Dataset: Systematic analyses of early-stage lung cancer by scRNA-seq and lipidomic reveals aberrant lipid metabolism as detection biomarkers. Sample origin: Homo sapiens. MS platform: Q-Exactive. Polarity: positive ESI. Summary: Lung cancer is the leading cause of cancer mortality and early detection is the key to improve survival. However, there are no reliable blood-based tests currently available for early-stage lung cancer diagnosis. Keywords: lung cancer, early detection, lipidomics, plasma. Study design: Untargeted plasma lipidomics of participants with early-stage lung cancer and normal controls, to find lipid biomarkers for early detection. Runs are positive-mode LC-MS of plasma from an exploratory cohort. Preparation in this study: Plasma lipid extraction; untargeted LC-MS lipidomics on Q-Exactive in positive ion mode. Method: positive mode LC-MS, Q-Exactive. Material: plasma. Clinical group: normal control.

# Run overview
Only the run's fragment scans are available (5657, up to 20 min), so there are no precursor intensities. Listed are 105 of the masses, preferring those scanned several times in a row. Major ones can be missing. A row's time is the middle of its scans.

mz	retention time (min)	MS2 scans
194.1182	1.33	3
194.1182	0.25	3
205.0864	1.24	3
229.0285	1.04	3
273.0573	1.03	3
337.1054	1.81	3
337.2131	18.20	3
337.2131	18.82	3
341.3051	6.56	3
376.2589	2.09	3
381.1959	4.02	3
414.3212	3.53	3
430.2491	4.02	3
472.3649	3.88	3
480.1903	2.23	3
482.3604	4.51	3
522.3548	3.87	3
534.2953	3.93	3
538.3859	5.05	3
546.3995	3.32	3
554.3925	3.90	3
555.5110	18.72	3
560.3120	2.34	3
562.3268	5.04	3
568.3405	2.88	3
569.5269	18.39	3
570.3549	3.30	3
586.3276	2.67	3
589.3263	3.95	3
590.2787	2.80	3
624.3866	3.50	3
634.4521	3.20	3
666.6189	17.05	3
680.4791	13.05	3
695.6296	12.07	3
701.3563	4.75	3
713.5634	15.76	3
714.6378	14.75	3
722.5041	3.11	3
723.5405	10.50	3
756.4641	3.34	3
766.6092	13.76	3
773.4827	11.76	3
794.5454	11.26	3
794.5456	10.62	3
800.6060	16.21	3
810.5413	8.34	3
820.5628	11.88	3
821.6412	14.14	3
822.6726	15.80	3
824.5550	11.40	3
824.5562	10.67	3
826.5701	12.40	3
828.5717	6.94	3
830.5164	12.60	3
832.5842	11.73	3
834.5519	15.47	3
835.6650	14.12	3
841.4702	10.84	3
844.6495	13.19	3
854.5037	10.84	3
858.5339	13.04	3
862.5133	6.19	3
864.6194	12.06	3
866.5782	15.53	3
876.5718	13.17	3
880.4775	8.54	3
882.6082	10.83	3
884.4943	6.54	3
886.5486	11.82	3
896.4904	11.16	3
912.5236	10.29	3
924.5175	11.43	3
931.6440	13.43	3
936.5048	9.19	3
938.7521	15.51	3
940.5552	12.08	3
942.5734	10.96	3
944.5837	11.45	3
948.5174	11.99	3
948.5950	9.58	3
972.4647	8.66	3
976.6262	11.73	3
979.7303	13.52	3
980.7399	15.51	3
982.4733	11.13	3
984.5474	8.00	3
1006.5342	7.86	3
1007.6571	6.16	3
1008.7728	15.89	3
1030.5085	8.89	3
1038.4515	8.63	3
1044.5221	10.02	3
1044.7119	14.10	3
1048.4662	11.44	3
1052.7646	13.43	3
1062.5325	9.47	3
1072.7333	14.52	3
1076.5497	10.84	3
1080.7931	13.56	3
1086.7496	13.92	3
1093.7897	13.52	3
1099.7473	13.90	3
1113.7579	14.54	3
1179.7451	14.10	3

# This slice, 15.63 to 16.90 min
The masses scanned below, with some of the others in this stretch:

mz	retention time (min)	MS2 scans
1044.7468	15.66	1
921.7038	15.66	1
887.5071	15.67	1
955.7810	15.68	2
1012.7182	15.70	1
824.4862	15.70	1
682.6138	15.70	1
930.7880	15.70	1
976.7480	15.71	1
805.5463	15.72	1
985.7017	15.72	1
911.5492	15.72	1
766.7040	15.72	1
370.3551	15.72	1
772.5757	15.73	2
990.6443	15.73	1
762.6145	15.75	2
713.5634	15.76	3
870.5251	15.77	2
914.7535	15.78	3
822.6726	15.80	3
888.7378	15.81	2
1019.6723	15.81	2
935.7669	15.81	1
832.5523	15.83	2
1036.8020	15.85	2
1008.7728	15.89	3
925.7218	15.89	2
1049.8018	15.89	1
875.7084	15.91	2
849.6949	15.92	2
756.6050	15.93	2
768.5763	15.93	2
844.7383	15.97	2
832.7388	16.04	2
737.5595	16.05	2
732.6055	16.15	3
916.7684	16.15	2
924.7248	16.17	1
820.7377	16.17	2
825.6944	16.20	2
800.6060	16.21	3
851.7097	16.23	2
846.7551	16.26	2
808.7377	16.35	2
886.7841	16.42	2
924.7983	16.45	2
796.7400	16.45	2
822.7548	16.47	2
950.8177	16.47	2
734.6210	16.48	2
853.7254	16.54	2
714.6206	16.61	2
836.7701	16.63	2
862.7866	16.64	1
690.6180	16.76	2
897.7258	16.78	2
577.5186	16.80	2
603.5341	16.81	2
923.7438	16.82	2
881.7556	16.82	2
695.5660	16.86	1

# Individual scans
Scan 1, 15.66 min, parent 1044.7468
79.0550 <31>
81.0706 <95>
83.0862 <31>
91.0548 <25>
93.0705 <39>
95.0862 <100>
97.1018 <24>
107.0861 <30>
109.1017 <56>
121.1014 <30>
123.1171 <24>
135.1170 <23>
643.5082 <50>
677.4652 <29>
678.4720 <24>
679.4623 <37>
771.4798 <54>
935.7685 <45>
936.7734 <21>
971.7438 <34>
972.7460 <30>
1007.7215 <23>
Low-mass fragments fit 123.1171 C9H15+, 121.1014 C9H13+, 109.1017 C8H13+, 107.0861 C8H11+, 97.1018 C7H13+, 95.0862 C7H11+, 93.0705 C7H9+, 91.0548 C7H7+, 83.0862 C6H11+, 81.0706 C6H9+, 79.0550 C6H7+. No confident formula. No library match.

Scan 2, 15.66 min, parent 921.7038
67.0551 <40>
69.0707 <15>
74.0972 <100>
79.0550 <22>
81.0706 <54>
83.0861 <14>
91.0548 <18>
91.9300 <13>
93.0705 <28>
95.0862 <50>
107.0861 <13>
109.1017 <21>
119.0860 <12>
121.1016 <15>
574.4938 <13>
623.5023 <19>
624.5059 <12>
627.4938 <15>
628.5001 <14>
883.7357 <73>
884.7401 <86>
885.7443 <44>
Low-mass fragments fit 121.1016 C9H13+, 119.0860 C9H11+, 109.1017 C8H13+, 107.0861 C8H11+, 95.0862 C7H11+, 93.0705 C7H9+, 91.0548 C7H7+, 83.0861 C6H11+, 81.0706 C6H9+, 79.0550 C6H7+, 74.0972 C4H12N+, 69.0707 C5H9+, 67.0551 C5H7+. No confident formula. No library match.

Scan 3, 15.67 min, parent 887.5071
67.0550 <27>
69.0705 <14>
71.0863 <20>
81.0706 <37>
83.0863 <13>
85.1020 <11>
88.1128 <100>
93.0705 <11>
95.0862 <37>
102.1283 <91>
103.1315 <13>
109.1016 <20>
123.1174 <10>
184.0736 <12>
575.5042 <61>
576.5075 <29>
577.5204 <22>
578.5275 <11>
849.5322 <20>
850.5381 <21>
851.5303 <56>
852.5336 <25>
Mass differences fit HCl to 851.5303. Low-mass fragments fit 123.1174 C9H15+, 109.1016 C8H13+, 102.1283 C6H16N+, 95.0862 C7H11+, 93.0705 C7H9+, 88.1128 C5H14N+, 85.1020 C6H13+, 83.0863 C6H11+, 81.0706 C6H9+, 71.0863 C5H11+, 69.0705 C5H9+, 67.0550 C5H7+. No confident formula. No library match.

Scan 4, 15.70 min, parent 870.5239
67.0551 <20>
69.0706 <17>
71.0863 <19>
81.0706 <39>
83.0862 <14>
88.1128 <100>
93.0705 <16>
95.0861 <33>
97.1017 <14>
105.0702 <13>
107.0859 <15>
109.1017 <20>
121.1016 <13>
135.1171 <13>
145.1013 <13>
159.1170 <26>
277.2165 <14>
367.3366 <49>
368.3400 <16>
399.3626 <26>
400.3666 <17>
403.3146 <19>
Best ion formula, uncertain: C47H78NNaO10P+. Another ion of the same compound would help confirm this.
Assigned peaks:
  67.0551 C5H7+
  69.0706 C5H9+
  71.0863 C5H11+
  81.0706 C6H9+
  83.0862 C6H11+
  88.1128 C5H14N+
  93.0705 C7H9+
  95.0861 C7H11+
  97.1017 C7H13+
  105.0702 C8H9+
  107.0859 C8H11+
  109.1017 C8H13+
  121.1016 C9H13+
  135.1171 C10H15+
  145.1013 C11H13+
  159.1170 C12H15+

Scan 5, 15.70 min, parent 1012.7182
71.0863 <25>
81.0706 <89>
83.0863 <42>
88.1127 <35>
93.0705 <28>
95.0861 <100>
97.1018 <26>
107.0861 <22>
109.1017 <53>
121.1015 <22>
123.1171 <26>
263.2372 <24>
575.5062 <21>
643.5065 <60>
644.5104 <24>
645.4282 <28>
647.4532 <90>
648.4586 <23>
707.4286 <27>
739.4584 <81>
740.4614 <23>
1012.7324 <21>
Low-mass fragments fit 123.1171 C9H15+, 121.1015 C9H13+, 109.1017 C8H13+, 107.0861 C8H11+, 97.1018 C7H13+, 95.0861 C7H11+, 93.0705 C7H9+, 88.1127 C5H14N+, 83.0863 C6H11+, 81.0706 C6H9+, 71.0863 C5H11+. No confident formula. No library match.

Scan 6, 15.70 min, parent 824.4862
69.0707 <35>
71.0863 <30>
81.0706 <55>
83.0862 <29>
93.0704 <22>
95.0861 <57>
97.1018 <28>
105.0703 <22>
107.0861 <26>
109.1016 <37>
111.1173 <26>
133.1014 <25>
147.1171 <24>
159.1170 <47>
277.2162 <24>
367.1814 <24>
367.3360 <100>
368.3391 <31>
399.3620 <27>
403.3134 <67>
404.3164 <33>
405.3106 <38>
Low-mass fragments fit 111.1173 C8H15+, 109.1016 C8H13+, 107.0861 C8H11+, 105.0703 C8H9+, 97.1018 C7H13+, 95.0861 C7H11+, 93.0704 C7H9+, 83.0862 C6H11+, 81.0706 C6H9+, 71.0863 C5H11+, 69.0707 C5H9+. No confident formula. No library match.

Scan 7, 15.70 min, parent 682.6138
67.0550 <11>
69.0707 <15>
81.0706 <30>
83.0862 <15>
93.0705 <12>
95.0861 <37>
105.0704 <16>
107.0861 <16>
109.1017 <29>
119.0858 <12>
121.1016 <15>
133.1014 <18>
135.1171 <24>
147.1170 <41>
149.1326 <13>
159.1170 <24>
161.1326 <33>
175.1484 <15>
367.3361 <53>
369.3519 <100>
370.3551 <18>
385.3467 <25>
Likely the lipid CE 18:2;O (C45H76O3, [M+NH4]+).
Assigned peaks:
  67.0550 C5H7+
  69.0707 C5H9+
  81.0706 C6H9+
  83.0862 C6H11+
  93.0705 C7H9+
  95.0861 C7H11+
  105.0704 C8H9+
  107.0861 C8H11+
  109.1017 C8H13+
  119.0858 C9H11+
  121.1016 C9H13+
  133.1014 C10H13+
  135.1171 C10H15+
  147.1170 C11H15+
  149.1326 C11H17+
  159.1170 C12H15+
  161.1326 C12H17+
  175.1484 C13H19+
  367.3361 C27H43+
  369.3519 C27H45+
  385.3467 C27H45O+

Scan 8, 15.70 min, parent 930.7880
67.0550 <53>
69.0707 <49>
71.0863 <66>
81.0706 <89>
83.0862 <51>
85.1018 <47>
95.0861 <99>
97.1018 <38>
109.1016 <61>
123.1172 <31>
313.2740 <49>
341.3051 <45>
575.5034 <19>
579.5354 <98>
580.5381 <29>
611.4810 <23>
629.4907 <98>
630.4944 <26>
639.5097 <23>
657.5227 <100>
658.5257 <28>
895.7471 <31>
Low-mass fragments fit 123.1172 C9H15+, 109.1016 C8H13+, 97.1018 C7H13+, 95.0861 C7H11+, 85.1018 C6H13+, 83.0862 C6H11+, 81.0706 C6H9+, 71.0863 C5H11+, 69.0707 C5H9+, 67.0550 C5H7+. No confident formula. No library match.

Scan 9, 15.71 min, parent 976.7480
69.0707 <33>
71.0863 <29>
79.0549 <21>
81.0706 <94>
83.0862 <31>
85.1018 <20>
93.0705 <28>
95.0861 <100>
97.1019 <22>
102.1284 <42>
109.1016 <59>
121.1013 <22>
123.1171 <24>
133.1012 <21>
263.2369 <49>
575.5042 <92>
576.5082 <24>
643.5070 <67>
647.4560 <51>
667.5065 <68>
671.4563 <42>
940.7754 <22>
Mass differences fit HCl to 940.7754. Low-mass fragments fit 109.1016 C8H13+, 102.1284 C6H16N+, 97.1019 C7H13+, 95.0861 C7H11+, 93.0705 C7H9+, 85.1018 C6H13+, 83.0862 C6H11+, 81.0706 C6H9+, 79.0549 C6H7+, 71.0863 C5H11+, 69.0707 C5H9+. No confident formula. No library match.

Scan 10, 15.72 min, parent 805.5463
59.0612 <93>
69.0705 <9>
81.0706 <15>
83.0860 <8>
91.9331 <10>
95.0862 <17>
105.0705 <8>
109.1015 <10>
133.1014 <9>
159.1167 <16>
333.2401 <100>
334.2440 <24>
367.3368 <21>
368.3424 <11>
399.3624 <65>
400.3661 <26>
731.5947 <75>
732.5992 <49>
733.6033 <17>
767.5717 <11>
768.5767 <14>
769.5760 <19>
Mass differences fit HCl to 769.5760. Low-mass fragments fit 109.1015 C8H13+, 105.0705 C8H9+, 95.0862 C7H11+, 83.0860 C6H11+, 81.0706 C6H9+, 69.0705 C5H9+, 59.0612 C2H7N2+. No confident formula. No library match.

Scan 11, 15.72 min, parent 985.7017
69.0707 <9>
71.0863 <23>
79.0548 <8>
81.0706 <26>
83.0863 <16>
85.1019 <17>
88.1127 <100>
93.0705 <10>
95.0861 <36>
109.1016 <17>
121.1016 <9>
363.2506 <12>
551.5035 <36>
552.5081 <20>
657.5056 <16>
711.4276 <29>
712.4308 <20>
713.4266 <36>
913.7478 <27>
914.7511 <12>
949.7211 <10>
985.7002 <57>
Low-mass fragments fit 121.1016 C9H13+, 109.1016 C8H13+, 95.0861 C7H11+, 93.0705 C7H9+, 88.1127 C5H14N+, 85.1019 C6H13+, 83.0863 C6H11+, 81.0706 C6H9+, 79.0548 C6H7+, 71.0863 C5H11+, 69.0707 C5H9+. No confident formula. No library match.

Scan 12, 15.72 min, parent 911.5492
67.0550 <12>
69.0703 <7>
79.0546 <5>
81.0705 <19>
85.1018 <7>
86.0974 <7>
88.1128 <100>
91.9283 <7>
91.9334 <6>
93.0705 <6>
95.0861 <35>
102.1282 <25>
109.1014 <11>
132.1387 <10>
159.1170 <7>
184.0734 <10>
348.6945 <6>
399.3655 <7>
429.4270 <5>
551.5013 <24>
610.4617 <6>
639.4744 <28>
Low-mass fragments fit 132.1387 C7H18NO+, 109.1014 C8H13+, 102.1282 C6H16N+, 95.0861 C7H11+, 93.0705 C7H9+, 88.1128 C5H14N+, 86.0974 C5H12N+, 85.1018 C6H13+, 81.0705 C6H9+, 79.0546 C6H7+, 69.0703 C5H9+, 67.0550 C5H7+. No confident formula. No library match.

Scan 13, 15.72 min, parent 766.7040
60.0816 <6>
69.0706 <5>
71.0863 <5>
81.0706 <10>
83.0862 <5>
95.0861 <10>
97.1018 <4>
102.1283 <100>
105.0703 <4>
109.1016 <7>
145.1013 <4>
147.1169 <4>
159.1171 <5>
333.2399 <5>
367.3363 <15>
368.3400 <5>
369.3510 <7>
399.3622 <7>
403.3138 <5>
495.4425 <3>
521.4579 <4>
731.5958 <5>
Low-mass fragments fit 109.1016 C8H13+, 102.1283 C6H16N+, 95.0861 C7H11+, 81.0706 C6H9+, 69.0706 C5H9+, 60.0816 C3H10N+. No confident formula. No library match.

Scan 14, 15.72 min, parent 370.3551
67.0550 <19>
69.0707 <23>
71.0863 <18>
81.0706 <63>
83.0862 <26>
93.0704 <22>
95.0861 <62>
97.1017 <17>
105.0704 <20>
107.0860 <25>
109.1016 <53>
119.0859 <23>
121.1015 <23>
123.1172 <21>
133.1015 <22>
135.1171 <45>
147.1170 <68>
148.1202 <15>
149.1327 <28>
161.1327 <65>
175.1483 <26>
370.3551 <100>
The ion is C27H45+. Likely class: Steroids and steroid derivatives. The selected precursor is its M+1 isotope peak.

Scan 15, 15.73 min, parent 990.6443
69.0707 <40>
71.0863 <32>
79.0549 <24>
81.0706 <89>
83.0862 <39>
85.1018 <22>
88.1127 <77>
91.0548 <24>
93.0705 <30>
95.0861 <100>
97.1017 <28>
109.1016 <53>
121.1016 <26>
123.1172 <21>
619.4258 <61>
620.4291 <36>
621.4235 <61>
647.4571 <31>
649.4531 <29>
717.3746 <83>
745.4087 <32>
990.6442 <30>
Low-mass fragments fit 123.1172 C9H15+, 121.1016 C9H13+, 109.1016 C8H13+, 97.1017 C7H13+, 95.0861 C7H11+, 93.0705 C7H9+, 91.0548 C7H7+, 88.1127 C5H14N+, 85.1018 C6H13+, 83.0862 C6H11+, 81.0706 C6H9+, 79.0549 C6H7+, 71.0863 C5H11+, 69.0707 C5H9+. No confident formula. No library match.

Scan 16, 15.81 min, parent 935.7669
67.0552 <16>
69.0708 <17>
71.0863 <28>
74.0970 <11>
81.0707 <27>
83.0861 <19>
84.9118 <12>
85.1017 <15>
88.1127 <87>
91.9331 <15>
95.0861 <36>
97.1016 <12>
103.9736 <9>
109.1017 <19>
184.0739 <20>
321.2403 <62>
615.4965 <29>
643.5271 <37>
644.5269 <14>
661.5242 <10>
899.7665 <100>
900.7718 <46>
Low-mass fragments fit 109.1017 C8H13+, 97.1016 C7H13+, 95.0861 C7H11+, 88.1127 C5H14N+, 85.1017 C6H13+, 83.0861 C6H11+, 81.0707 C6H9+, 74.0970 C4H12N+, 71.0863 C5H11+, 69.0708 C5H9+, 67.0552 C5H7+. No confident formula. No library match.

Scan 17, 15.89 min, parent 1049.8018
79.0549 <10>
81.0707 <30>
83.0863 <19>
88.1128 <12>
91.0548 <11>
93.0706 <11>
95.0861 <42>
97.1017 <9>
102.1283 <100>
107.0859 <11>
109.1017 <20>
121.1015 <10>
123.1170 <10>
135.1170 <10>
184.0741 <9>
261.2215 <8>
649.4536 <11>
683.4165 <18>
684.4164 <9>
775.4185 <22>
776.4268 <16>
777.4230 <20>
Low-mass fragments fit 121.1015 C9H13+, 109.1017 C8H13+, 107.0859 C8H11+, 102.1283 C6H16N+, 97.1017 C7H13+, 95.0861 C7H11+, 93.0706 C7H9+, 91.0548 C7H7+, 88.1128 C5H14N+, 83.0863 C6H11+, 81.0707 C6H9+, 79.0549 C6H7+. No confident formula. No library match.

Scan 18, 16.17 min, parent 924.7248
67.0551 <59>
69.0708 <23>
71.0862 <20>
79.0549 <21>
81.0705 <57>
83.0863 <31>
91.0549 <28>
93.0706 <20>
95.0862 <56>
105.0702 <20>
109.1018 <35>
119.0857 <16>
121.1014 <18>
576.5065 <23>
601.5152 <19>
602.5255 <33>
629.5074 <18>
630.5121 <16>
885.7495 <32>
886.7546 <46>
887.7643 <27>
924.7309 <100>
The ion is C55H99NNaO8+. Another ion of the same compound would help confirm this.
Assigned peaks:
  67.0551 C5H7+
  69.0708 C5H9+
  71.0862 C5H11+
  79.0549 C6H7+
  81.0705 C6H9+
  83.0863 C6H11+
  91.0549 C7H7+
  93.0706 C7H9+
  95.0862 C7H11+
  105.0702 C8H9+
  109.1018 C8H13+
  119.0857 C9H11+
  121.1014 C9H13+
  601.5152 C37H70NaO4+
  924.7309 precursor

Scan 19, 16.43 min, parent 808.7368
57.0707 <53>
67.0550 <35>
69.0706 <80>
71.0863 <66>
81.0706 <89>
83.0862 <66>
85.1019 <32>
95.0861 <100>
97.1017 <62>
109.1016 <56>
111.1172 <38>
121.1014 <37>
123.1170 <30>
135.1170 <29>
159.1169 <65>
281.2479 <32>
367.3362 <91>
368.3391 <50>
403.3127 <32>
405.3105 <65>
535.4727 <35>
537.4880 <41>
The ion is C50H98NO6+. Likely class: Glycerolipids.
Assigned peaks:
  57.0707 C4H9+
  67.0550 C5H7+
  69.0706 C5H9+
  71.0863 C5H11+
  81.0706 C6H9+
  83.0862 C6H11+
  85.1019 C6H13+
  95.0861 C7H11+
  97.1017 C7H13+
  109.1016 C8H13+
  111.1172 C8H15+
  121.1014 C9H13+
  123.1170 C9H15+
  135.1170 C10H15+
  159.1169 C12H15+
  281.2479 C18H33O2+
  367.3362 C27H43+
  535.4727 C34H63O4+
  537.4880 C34H65O4+

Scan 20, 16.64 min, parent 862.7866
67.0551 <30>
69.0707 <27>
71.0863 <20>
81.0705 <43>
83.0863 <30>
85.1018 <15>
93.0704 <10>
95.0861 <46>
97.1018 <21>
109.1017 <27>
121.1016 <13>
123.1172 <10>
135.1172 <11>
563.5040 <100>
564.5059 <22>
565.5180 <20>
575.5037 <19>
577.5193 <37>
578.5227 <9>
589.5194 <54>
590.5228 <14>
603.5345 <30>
The ion is C54H104NO6+.
Assigned peaks:
  67.0551 C5H7+
  69.0707 C5H9+
  71.0863 C5H11+
  81.0705 C6H9+
  83.0863 C6H11+
  85.1018 C6H13+
  93.0704 C7H9+
  95.0861 C7H11+
  97.1018 C7H13+
  109.1017 C8H13+
  121.1016 C9H13+
  123.1172 C9H15+
  135.1172 C10H15+
  563.5040 C36H67O4+
  565.5180 C36H69O4+
  575.5037 C37H67O4+
  577.5193 C37H69O4+
  589.5194 C38H69O4+
  603.5345 C39H71O4+

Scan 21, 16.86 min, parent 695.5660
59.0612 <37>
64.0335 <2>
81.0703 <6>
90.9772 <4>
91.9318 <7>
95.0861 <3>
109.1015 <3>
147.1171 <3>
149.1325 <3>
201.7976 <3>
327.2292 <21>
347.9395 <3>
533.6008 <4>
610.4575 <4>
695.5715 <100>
Low-mass fragments fit 109.1015 C8H13+, 95.0861 C7H11+, 81.0703 C6H9+, 59.0612 C2H7N2+. No confident formula. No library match.

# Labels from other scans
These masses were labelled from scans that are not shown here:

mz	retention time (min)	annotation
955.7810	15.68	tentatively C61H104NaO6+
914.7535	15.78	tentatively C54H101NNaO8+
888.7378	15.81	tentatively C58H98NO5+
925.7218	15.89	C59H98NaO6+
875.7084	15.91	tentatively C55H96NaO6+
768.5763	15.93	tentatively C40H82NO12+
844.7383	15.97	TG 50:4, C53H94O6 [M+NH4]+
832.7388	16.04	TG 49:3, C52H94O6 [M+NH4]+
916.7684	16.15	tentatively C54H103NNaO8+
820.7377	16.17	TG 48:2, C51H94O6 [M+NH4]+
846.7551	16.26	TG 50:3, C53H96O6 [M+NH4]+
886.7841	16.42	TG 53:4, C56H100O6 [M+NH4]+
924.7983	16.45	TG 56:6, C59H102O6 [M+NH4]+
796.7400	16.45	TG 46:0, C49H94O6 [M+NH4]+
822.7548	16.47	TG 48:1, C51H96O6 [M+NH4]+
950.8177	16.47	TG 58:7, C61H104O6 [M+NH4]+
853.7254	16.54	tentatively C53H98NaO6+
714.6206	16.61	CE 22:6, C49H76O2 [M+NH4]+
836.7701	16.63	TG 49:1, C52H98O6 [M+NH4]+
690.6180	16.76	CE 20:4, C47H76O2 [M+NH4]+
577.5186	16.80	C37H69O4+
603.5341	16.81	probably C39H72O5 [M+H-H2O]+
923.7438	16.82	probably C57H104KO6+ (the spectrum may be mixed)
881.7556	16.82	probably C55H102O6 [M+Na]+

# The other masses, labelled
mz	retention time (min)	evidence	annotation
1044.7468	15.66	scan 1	unlabelled
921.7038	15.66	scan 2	unlabelled
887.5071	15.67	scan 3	unlabelled
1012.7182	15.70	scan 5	unlabelled
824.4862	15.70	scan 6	unlabelled
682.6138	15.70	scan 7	likely CE 18:2;O, C45H76O3 [M+NH4]+
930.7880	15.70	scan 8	unlabelled
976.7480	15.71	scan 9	unlabelled
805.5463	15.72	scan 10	unlabelled
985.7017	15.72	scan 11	unlabelled
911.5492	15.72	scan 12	unlabelled
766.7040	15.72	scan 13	unlabelled
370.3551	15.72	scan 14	perhaps an isotope peak of C27H45+
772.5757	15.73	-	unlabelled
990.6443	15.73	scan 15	unlabelled
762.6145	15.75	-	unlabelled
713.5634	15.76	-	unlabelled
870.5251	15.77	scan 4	tentatively C47H78NNaO10P+
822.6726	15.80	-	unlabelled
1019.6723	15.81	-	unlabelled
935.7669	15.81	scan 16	unlabelled
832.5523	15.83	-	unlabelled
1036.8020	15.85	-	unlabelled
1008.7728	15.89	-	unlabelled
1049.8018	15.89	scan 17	unlabelled
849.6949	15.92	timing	probably [M+Na]+ of the molecule that gives 844.7383 (TG 50:4)
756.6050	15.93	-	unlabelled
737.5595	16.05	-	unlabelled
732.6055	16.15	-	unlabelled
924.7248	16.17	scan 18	probably C55H99NNaO8+
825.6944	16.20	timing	probably [M+Na]+ of the molecule that gives 820.7377 (TG 48:2)
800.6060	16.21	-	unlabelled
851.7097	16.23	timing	probably [M+Na]+ of the molecule that gives 846.7551 (TG 50:3)
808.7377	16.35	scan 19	C50H98NO6+
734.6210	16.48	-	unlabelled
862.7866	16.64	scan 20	C54H104NO6+
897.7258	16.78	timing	probably [M+K]+ of the molecule that gives 881.7556 (C55H102O6)
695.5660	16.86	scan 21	unlabelled

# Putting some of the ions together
- At 15.97 min, 2 masses probably come from one molecule, TG 50:4 (C53H94O6): 844.7383 [M+NH4]+ and 849.6949 [M+Na]+.
- At 16.17 min, 2 masses probably come from one molecule, TG 48:2 (C51H94O6): 820.7377 [M+NH4]+ and 825.6944 [M+Na]+.
- At 16.26 min, 2 masses probably come from one molecule, TG 50:3 (C53H96O6): 846.7551 [M+NH4]+ and 851.7097 [M+Na]+.
- At 16.82 min, 2 masses probably come from one molecule, C55H102O6: 881.7556 [M+Na]+ and 897.7258 [M+K]+.